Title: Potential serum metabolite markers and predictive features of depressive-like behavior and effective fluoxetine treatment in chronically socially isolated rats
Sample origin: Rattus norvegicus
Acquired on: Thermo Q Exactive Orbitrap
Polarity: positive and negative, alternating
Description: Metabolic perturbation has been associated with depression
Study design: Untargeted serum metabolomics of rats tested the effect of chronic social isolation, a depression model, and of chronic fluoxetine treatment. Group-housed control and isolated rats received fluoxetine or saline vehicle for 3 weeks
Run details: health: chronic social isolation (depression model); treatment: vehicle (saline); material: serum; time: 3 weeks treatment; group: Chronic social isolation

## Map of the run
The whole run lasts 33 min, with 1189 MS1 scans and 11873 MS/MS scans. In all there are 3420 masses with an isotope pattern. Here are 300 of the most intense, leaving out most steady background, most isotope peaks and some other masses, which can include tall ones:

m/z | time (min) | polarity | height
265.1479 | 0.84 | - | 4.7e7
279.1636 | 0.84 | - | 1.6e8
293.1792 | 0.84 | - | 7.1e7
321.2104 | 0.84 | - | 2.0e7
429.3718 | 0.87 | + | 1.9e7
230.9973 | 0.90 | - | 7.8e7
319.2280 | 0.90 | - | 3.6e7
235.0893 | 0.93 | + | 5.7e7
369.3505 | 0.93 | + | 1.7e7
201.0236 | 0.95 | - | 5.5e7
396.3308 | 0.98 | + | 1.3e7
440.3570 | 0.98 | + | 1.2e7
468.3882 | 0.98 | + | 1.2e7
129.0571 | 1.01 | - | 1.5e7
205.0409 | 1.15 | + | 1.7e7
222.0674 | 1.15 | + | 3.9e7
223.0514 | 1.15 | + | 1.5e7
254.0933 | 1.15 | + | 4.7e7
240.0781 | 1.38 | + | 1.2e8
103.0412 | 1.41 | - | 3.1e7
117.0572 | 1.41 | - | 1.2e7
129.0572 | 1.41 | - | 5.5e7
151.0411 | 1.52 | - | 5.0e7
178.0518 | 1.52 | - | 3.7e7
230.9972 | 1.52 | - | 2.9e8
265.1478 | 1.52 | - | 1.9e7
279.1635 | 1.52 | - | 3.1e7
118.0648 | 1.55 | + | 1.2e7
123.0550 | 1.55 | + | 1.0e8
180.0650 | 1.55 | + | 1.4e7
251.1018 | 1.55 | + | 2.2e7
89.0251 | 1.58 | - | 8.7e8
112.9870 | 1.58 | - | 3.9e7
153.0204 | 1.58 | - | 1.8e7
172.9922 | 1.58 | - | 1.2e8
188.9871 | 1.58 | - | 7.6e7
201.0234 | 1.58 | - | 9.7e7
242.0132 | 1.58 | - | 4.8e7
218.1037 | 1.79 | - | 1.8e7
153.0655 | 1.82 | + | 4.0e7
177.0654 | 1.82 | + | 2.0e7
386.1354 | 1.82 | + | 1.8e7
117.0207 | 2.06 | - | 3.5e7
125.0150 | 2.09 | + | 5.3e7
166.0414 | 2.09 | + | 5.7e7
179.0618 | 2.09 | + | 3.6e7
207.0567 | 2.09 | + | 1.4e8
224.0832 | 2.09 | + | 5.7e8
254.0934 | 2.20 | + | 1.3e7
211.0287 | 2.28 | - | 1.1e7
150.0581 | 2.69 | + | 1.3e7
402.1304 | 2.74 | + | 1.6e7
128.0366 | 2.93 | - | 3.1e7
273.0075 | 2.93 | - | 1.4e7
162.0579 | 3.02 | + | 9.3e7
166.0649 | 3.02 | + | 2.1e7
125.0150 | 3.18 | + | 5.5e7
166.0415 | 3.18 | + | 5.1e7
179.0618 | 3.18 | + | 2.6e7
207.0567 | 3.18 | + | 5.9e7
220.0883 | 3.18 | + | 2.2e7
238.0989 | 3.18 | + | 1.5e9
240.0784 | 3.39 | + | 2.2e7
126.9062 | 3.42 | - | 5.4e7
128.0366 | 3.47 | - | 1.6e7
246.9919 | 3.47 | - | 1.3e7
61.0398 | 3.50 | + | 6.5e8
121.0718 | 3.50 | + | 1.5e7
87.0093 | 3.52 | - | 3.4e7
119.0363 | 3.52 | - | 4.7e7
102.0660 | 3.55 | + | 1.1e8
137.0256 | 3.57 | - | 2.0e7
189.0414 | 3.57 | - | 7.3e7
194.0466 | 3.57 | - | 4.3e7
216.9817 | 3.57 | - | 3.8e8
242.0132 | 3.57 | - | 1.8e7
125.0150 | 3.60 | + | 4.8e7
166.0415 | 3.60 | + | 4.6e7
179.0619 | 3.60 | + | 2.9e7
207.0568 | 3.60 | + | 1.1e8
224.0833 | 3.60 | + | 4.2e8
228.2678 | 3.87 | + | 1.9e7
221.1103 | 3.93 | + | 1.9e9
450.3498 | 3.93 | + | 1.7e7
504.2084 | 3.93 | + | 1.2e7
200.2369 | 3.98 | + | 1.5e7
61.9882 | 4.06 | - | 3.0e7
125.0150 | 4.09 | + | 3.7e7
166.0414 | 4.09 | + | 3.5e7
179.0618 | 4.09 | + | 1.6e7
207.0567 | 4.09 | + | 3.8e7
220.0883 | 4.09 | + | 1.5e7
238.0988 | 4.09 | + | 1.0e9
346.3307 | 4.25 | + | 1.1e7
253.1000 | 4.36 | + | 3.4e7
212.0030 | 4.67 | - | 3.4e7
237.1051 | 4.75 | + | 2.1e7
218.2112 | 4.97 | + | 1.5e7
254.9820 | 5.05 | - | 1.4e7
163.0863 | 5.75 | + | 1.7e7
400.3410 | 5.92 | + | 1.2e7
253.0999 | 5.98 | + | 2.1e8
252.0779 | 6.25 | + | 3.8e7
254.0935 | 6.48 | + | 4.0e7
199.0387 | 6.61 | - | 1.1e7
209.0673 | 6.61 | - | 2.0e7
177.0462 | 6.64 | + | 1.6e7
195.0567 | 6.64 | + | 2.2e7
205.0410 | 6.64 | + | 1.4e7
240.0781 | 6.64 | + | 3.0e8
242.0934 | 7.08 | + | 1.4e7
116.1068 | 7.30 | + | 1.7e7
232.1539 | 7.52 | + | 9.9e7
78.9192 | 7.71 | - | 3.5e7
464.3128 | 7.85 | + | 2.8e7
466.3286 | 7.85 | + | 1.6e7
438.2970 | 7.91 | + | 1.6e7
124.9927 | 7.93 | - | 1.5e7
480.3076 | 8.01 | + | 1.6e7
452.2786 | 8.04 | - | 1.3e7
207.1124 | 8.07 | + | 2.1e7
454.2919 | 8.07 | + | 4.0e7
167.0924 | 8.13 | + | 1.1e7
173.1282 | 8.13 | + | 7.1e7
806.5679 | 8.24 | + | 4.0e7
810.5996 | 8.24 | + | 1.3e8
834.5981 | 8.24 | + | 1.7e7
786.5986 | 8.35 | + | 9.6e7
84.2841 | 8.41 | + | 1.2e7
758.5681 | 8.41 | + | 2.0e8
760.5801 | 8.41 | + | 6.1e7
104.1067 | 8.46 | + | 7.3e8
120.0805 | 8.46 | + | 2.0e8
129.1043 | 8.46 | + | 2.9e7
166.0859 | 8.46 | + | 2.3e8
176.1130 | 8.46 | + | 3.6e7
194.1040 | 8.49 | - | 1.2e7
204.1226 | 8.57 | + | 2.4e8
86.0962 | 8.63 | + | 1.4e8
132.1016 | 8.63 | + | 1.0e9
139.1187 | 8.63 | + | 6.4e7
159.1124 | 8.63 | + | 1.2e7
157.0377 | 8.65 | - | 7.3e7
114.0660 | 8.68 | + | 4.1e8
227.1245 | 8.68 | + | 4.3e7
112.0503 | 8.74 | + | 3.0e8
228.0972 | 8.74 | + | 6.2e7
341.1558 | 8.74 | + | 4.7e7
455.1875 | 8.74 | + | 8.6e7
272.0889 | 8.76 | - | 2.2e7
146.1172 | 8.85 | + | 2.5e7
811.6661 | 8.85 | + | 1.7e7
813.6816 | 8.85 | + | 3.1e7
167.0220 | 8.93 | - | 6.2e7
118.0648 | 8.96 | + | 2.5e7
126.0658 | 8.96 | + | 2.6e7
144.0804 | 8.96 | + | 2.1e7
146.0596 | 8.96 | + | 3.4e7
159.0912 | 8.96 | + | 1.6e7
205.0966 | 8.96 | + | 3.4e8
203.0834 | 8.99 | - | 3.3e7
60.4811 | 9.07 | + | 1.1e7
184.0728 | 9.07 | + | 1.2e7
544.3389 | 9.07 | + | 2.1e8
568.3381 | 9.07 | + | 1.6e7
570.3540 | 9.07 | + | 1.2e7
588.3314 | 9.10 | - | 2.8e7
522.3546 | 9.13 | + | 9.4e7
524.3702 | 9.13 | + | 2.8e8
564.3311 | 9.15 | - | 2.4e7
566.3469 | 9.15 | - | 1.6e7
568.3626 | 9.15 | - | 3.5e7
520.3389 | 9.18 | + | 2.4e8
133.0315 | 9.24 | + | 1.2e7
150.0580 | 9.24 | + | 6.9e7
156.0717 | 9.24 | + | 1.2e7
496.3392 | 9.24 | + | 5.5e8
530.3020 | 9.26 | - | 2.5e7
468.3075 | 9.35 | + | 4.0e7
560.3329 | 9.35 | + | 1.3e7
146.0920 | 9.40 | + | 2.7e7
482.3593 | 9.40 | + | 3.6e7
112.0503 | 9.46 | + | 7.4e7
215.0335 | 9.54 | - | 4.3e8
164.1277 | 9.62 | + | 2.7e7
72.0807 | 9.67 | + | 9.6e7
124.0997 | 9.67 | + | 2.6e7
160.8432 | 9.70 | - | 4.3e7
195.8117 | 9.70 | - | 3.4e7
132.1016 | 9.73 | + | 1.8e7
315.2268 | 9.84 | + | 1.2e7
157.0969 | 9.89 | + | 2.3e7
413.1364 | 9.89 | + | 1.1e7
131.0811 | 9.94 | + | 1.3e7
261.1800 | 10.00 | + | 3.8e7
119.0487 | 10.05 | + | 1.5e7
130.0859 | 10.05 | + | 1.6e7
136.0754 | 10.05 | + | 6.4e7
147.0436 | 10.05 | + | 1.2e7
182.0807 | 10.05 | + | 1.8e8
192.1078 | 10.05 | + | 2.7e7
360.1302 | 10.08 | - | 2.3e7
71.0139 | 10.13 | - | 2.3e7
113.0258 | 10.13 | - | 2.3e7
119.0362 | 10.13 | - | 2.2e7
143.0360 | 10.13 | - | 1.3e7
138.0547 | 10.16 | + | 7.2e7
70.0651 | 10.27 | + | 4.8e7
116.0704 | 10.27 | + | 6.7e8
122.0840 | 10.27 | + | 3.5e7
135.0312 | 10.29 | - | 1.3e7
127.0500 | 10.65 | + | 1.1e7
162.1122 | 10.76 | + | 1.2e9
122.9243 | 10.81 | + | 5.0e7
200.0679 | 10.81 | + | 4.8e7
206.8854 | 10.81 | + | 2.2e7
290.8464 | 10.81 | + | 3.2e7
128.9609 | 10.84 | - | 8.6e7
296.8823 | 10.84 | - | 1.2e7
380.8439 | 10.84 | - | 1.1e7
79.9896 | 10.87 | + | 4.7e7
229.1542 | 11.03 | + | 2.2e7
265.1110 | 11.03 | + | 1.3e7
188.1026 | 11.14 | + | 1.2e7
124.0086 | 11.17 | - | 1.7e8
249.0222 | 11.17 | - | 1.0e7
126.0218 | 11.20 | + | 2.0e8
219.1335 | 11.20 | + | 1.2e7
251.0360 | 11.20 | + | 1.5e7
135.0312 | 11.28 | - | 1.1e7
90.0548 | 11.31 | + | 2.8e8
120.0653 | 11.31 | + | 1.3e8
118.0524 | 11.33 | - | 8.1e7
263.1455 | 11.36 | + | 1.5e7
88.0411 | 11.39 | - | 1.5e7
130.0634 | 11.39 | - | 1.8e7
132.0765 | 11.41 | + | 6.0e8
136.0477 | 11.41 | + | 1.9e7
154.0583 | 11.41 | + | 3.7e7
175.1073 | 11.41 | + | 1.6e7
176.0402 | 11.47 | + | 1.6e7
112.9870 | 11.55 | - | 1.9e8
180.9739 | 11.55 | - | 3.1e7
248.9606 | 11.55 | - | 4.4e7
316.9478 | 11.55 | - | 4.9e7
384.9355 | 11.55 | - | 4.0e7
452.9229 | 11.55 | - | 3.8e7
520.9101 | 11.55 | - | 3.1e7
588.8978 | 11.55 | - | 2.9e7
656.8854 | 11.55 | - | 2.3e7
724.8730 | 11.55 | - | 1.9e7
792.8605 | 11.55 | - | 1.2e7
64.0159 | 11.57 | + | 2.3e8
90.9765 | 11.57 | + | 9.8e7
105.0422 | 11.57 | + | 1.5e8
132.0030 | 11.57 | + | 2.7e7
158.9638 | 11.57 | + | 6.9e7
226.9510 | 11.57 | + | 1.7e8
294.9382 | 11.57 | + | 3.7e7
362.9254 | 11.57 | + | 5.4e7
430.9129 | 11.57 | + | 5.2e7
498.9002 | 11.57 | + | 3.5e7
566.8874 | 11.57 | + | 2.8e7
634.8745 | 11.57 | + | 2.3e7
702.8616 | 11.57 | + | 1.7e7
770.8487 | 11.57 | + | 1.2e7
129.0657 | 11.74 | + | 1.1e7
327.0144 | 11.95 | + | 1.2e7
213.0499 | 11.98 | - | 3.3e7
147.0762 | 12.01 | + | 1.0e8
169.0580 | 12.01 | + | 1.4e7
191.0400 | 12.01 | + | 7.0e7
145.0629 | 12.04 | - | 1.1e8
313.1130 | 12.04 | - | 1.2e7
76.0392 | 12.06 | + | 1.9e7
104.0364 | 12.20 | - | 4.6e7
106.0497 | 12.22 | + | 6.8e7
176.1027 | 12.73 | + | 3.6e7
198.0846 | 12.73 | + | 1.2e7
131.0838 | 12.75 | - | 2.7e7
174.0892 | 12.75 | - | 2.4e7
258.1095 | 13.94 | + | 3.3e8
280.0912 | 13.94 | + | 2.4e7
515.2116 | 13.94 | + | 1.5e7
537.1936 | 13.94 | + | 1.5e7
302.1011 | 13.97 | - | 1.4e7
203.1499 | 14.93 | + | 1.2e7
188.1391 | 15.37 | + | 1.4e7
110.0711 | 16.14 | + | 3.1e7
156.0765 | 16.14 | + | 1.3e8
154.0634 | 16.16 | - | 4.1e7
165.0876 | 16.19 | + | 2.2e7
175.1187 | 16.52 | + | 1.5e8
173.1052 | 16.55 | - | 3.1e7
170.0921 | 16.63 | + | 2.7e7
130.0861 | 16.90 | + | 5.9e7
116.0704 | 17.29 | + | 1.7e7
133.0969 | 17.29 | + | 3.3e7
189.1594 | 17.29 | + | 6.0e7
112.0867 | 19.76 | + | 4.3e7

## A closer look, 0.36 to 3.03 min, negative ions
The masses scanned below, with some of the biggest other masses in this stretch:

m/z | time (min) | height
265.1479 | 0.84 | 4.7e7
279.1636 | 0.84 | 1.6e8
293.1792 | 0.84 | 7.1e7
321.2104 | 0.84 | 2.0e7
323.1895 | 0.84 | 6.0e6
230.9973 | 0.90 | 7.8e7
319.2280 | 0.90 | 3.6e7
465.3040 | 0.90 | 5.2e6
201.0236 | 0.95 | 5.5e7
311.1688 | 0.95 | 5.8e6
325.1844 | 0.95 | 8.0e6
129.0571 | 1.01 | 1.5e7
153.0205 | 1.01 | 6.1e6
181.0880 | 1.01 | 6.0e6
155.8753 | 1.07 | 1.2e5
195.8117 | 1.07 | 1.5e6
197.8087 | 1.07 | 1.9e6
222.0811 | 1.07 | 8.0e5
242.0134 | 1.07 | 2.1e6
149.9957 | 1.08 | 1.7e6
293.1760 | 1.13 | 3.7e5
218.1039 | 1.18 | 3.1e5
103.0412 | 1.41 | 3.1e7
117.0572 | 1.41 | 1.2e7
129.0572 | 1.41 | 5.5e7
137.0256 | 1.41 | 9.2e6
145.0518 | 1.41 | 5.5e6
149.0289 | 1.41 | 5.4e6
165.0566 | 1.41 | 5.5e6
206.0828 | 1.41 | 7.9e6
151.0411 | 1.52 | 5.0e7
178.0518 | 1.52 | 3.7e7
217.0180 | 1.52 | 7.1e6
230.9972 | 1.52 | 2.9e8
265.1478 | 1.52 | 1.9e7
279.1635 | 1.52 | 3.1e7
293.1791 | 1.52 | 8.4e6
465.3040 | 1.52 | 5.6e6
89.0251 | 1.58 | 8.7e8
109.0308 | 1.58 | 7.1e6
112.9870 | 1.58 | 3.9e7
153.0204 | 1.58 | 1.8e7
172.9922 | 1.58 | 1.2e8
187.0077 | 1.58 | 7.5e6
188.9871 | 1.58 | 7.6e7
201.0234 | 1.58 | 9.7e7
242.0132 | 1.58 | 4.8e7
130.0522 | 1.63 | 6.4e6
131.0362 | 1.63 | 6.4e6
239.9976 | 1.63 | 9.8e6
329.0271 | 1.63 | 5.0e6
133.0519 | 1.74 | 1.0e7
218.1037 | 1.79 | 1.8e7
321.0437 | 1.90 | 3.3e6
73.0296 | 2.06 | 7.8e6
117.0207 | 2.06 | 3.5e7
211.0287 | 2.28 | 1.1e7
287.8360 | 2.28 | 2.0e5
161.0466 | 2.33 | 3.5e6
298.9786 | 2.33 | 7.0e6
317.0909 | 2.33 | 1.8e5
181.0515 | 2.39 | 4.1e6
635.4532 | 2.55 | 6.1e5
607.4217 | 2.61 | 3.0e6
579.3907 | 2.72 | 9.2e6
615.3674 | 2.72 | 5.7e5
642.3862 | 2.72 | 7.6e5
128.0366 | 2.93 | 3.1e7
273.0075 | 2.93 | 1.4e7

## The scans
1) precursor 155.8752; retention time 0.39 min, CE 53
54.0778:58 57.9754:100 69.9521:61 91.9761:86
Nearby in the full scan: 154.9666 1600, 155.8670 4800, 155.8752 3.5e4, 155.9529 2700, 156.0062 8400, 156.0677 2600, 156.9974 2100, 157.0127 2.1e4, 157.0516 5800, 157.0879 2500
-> Reads as inorganic or metal-containing ion. (p = 0.65)

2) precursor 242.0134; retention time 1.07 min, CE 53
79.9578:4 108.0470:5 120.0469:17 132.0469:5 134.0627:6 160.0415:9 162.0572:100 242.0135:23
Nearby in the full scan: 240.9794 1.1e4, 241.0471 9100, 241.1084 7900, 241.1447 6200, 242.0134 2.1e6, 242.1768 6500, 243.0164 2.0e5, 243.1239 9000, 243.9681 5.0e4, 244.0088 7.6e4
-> Likely formula C9H9NO5S ([M-H]-, ion C9H8NO5S-). (p = 0.88). Likely class: Organic sulfuric acids and derivatives.
Annotated peaks:
  160.0415: C9H6NO2- (H2O3S lost)
  162.0572: C9H8NO2- (SO3 lost)
  242.0135: precursor
Structure candidates for C9H9NO5S [M-H]-, most likely first:
  O=C1CCc2c(cccc2OS(=O)(=O)O)N1 (in silico) (14%)
  O=C1CCc2cccc(OS(=O)(=O)O)c2N1 (in silico) (3%)
  none of these (83%)

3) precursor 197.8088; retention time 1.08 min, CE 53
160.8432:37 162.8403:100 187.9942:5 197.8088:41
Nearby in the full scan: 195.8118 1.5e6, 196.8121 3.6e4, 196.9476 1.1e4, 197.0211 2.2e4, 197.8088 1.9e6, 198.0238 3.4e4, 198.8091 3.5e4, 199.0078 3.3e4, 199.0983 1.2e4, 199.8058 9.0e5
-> Reads as inorganic or metal-containing ion. A better scan would help confirm this. (p = 0.78)

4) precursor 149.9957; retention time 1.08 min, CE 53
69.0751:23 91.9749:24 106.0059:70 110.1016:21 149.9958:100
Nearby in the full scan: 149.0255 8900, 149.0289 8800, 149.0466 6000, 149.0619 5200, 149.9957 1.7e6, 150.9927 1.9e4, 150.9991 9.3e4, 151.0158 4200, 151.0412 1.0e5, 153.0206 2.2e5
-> Ion formula probably C3H5NO4P-. (p = 0.50)

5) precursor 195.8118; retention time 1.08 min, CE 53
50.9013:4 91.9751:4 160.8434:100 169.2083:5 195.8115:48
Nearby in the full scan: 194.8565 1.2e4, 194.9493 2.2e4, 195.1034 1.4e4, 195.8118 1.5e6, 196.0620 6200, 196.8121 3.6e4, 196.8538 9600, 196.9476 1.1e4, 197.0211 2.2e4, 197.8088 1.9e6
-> Reads as inorganic or metal-containing ion. (p = 0.65)

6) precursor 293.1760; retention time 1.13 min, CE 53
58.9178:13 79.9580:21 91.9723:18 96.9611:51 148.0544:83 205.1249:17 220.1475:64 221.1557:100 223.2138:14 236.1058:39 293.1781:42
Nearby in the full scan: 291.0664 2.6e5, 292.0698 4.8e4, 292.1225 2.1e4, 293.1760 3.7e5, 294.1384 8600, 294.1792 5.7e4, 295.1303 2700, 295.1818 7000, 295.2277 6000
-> Likely formula C17H26O4 ([M-H]-, ion C17H25O4-). A better scan would help confirm this. (p = 0.91).
Annotated peaks:
  148.0544: C9H8O2-•
  205.1249: C13H17O2- (C4H8O2 lost)
  220.1475: C14H20O2-•
  221.1557: C14H21O2- (C3H4O2 lost)
  236.1058: C13H16O4-•
  293.1781: precursor
Structure candidates for C17H26O4 [M-H]-, most likely first:
  CC(C)(C)C1=CC(O)(CCC(=O)O)C=C(C(C)(C)C)C1=O (27%)
  (3,5-ditert-butyl-4-hydroxyphenyl) 3-hydroxypropanoate, CC(C)(C)c1cc(OC(=O)CCO)cc(C(C)(C)C)c1O (4%)
  ethyl 2,5-ditert-butyl-3,4-dihydroxybenzoate, CCOC(=O)c1cc(C(C)(C)C)c(O)c(O)c1C(C)(C)C (4%)
  none of these (65%)

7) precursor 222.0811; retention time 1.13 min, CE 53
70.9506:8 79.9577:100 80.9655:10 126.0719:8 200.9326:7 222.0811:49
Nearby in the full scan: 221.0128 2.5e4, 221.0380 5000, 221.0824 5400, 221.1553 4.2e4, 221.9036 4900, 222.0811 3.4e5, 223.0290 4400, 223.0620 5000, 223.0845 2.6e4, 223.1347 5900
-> Reads as inorganic or metal-containing ion. A better scan would help confirm this. (p = 0.78)

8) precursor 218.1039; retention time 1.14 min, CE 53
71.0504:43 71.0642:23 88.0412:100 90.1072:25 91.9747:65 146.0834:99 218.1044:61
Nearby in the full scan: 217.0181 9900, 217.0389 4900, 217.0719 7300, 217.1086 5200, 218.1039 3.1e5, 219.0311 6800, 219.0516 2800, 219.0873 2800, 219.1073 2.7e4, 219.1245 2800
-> Likely formula C9H17NO5 ([M-H]-, ion C9H16NO5-). (p = 0.89).
Annotated peaks:
  71.0504: C4H7O- (C5H9NO4 lost)
  88.0412: C3H6NO2- (C6H10O3 lost)
  146.0834: C6H12NO3- (C3H4O2 lost)
  218.1044: precursor
Structure candidates for C9H17NO5 [M-H]-, most likely first:
  pantothenic acid, CC(C)(CO)C(O)C(=O)NCCC(=O)O (16%)
  none of these (84%)

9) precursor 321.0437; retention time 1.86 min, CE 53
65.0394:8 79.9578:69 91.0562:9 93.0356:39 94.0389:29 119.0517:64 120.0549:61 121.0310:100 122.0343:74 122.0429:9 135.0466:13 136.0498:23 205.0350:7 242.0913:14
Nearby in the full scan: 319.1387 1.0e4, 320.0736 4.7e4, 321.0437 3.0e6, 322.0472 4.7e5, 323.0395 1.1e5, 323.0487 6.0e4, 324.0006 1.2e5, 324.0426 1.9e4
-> Likely formula C15H14O6S ([M-H]-, ion C15H13O6S-).

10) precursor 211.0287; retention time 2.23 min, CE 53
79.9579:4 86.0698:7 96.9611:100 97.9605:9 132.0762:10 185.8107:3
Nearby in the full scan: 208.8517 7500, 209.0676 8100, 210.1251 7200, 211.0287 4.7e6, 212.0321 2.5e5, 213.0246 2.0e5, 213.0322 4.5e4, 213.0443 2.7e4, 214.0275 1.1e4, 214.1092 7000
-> Reads as inorganic or metal-containing ion. (p = 0.80)

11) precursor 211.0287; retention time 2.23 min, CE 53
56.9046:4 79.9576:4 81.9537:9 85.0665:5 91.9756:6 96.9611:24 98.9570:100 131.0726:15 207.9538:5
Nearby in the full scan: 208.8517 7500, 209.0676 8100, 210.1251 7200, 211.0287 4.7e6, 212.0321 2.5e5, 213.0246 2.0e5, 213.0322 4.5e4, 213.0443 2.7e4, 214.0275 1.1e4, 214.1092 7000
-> Reads as inorganic or metal-containing ion. (p = 0.80)

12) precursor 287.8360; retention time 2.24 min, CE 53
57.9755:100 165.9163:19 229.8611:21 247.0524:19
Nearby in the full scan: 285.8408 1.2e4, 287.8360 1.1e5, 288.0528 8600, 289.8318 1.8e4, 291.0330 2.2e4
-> Reads as inorganic or metal-containing ion. A better scan would help confirm this. (p = 0.78)

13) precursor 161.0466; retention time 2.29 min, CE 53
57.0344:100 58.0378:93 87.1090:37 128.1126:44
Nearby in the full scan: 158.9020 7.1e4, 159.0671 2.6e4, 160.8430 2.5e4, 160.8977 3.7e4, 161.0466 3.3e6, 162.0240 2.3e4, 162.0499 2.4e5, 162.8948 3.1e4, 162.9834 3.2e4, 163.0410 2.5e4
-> Ion formula probably C7H5N4O-. Much of the strong signal is not assigned to this ion.

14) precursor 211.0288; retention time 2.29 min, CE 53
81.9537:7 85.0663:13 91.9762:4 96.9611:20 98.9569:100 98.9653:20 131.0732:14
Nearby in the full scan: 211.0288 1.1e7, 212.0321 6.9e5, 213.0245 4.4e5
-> Reads as inorganic or metal-containing ion. (p = 0.80)

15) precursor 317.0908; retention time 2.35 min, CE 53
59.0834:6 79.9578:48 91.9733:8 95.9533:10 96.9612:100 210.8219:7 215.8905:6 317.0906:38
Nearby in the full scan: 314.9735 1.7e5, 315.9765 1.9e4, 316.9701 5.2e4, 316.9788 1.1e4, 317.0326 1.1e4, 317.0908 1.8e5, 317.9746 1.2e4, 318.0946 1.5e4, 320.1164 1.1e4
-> Reads as calcium adduct ion (CaC12H21O7-). (p = 0.56)

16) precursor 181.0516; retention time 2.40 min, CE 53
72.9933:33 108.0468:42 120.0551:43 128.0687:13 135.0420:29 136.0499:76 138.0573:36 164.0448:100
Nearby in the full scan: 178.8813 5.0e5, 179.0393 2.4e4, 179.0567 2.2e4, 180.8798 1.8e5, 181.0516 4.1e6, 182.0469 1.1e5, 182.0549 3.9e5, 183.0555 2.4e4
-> Ion formula probably C9H9O4-. Much of the strong signal is not assigned to this ion.

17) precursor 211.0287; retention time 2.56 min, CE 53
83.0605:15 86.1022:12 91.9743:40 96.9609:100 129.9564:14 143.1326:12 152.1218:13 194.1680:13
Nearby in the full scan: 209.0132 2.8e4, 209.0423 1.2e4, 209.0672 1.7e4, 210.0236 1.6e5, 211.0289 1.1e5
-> Reads as inorganic or metal-containing ion. A better scan would help confirm this. (p = 0.78)

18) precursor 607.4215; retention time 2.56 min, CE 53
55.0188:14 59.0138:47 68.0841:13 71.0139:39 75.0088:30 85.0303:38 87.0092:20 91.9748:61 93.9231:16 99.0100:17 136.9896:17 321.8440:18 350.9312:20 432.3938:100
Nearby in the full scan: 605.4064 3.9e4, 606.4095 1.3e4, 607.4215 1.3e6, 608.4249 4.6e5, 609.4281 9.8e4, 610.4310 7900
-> Likely formula C35H60O8 ([M-H]-, ion C35H59O8-). A better scan would help confirm this. (p = 0.84).
Annotated peaks:
  55.0188: C3H3O-
  59.0138: C2H3O2-
  71.0139: C3H3O2-
  75.0088: C2H3O3-
  85.0303: C4H5O2-
  87.0092: C3H3O3-
  99.0100: C4H3O3-
Structure candidates for C35H60O8 [M-H]-, most likely first:
  CCCCCCCCCCCCCCCCCCCCCCCc1cc(O)cc(OC2OC(C(=O)O)C(O)C(O)C2O)c1 (in silico) (15%)
  none of these (85%)

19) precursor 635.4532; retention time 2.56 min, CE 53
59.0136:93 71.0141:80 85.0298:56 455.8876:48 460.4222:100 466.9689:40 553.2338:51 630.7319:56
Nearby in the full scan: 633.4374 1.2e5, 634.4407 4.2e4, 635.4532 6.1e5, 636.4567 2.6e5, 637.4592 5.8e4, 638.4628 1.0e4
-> Ion formula probably C37H63O8-. A better scan would help confirm this. Much of the strong signal is not assigned to this ion.

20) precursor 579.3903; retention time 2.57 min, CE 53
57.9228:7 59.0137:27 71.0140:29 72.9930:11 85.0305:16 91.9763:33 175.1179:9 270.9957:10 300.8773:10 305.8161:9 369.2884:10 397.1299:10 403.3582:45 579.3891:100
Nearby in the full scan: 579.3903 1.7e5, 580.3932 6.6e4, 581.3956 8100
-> Likely formula C33H56O8 ([M-H]-, ion C33H55O8-). A better scan would help confirm this. (p = 0.88).
Annotated peaks:
  59.0137: C2H3O2-
  71.0140: C3H3O2-
  72.9930: C2HO3-
  85.0305: C4H5O2-
  403.3582: C27H47O2- (C6H8O6 lost)
  579.3891: precursor
Structure candidates for C33H56O8 [M-H]-, most likely first:
  CCCCCCCCCCCCCCCCCCCCCc1cc(O)cc(OC2OC(C(=O)O)C(O)C(O)C2O)c1 (in silico) (15%)
  none of these (85%)

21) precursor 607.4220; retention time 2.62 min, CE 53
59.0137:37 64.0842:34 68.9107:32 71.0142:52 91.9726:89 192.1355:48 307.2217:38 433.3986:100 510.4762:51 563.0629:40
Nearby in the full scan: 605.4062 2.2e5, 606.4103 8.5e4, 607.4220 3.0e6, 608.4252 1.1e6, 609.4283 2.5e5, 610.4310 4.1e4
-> Ion formula probably C35H59O8-. A better scan would help confirm this. Much of the strong signal is not assigned to this ion.

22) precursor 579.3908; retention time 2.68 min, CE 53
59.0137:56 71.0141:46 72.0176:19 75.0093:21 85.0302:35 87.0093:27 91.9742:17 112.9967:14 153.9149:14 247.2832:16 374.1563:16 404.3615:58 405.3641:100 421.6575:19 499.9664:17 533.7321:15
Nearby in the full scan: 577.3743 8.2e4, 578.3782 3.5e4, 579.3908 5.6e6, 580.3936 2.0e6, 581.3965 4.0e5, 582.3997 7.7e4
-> Ion formula probably C33H55O8-. A better scan would help confirm this. Much of the strong signal is not assigned to this ion.

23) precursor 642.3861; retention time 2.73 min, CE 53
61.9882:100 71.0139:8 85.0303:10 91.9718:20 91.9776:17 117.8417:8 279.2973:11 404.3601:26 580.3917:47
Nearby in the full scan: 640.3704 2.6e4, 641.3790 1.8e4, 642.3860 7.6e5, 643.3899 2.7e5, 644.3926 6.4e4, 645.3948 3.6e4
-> Elutes with scan 20, and the two masses fit one molecule, C33H56O8, as [M-H]- there and [M+NO3]- here. Without that clue: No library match. No formula scored well.

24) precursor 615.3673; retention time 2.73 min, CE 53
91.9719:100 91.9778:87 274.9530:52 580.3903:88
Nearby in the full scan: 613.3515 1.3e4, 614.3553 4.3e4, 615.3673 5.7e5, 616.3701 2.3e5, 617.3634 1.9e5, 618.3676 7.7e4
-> Appears at about the same time as scan 20, and the two masses fit one molecule, C33H56O8, as [M-H]- there and [M+Cl]- here. So this ion is probably C33H56ClO8-.

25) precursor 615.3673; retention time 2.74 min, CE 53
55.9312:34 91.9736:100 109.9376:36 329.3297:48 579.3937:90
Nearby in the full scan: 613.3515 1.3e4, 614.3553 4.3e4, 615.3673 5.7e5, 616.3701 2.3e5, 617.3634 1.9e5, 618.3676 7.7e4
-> Comes out with scan 20, and the two masses fit one molecule, C33H56O8, as [M-H]- there and [M+Cl]- here. So this ion is probably C33H56ClO8-.

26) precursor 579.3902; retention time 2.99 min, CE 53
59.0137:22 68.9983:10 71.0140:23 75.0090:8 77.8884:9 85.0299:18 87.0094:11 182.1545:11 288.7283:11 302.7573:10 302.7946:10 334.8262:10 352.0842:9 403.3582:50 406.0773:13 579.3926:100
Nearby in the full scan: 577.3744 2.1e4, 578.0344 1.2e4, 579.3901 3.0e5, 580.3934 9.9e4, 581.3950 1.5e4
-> Likely formula C33H56O8 ([M-H]-, ion C33H55O8-). A better scan would help confirm this. (p = 0.88).
Annotated peaks:
  59.0137: C2H3O2-
  68.9983: C3HO2-
  71.0140: C3H3O2-
  75.0090: C2H3O3-
  85.0299: C4H5O2-
  87.0094: C3H3O3-
  403.3582: C27H47O2- (C6H8O6 lost)
  579.3926: precursor
Structure candidates for C33H56O8 [M-H]-, most likely first:
  CCCCCCCCCCCCCCCCCCCCCc1cc(O)cc(OC2OC(C(=O)O)C(O)C(O)C2O)c1 (in silico) (15%)
  none of these (85%)

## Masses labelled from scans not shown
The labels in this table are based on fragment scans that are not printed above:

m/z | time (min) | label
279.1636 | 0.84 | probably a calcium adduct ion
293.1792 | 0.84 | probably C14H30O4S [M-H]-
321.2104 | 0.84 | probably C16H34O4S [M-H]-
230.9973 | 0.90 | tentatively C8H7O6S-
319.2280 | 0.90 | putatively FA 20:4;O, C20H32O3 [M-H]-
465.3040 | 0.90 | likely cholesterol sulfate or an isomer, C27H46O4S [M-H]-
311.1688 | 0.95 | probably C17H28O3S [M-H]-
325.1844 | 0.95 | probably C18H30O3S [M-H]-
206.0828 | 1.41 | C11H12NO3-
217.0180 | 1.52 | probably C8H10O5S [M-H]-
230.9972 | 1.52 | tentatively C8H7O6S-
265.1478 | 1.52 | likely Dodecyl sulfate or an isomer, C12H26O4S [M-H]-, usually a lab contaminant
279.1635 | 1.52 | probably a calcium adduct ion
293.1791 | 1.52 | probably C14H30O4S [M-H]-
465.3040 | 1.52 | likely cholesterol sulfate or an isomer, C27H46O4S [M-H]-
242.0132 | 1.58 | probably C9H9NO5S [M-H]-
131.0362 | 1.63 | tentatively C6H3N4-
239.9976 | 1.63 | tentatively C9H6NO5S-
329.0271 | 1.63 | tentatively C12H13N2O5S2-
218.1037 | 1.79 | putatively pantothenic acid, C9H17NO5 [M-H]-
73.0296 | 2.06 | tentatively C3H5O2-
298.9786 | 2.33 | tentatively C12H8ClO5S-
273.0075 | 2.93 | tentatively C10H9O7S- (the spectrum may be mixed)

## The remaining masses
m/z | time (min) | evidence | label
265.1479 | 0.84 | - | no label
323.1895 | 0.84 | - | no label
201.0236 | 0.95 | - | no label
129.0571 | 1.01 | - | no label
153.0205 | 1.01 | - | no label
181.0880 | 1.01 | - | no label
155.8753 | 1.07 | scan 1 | probably an inorganic or metal-containing ion
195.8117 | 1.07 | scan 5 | probably an inorganic or metal-containing ion
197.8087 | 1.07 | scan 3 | probably an inorganic or metal-containing ion
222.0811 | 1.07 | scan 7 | probably an inorganic or metal-containing ion
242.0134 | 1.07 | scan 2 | probably C9H9NO5S [M-H]-
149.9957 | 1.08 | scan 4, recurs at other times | tentatively C3H5NO4P- (perhaps background, or a peak's tail)
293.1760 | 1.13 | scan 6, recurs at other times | probably C17H26O4 [M-H]- (perhaps background, or a peak's tail)
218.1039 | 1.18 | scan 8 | probably C9H17NO5 [M-H]-
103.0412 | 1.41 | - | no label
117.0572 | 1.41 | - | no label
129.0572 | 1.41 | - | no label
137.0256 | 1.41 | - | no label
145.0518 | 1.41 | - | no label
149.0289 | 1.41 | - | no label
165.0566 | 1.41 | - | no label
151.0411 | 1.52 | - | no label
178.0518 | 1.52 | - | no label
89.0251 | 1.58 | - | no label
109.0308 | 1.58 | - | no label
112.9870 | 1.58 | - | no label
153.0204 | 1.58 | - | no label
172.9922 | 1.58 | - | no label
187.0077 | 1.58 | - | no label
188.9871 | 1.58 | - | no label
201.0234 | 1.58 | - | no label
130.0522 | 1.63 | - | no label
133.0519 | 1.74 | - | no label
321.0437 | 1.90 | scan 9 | probably C15H14O6S [M-H]-
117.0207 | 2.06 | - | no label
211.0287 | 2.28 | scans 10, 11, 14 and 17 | probably an inorganic or metal-containing ion
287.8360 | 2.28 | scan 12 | probably an inorganic or metal-containing ion
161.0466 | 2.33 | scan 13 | tentatively C7H5N4O- (the spectrum may be mixed)
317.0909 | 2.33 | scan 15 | probably a calcium adduct ion
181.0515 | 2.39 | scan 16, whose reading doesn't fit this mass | no label
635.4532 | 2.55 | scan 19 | tentatively C37H63O8- (the spectrum may be mixed)
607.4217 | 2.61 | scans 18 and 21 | probably C35H60O8 [M-H]-
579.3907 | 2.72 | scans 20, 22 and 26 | probably C33H56O8 [M-H]-
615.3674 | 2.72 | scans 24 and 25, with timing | probably [M+Cl]- of the molecule that gives 579.3907 (C33H56O8)
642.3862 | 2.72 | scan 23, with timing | probably [M+NO3]- of the molecule that gives 579.3907 (C33H56O8)
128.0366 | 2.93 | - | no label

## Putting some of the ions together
- At 2.72 min, 3 masses probably come from one molecule, C33H56O8: 579.3907 [M-H]-, 615.3674 [M+Cl]- and 642.3862 [M+NO3]-.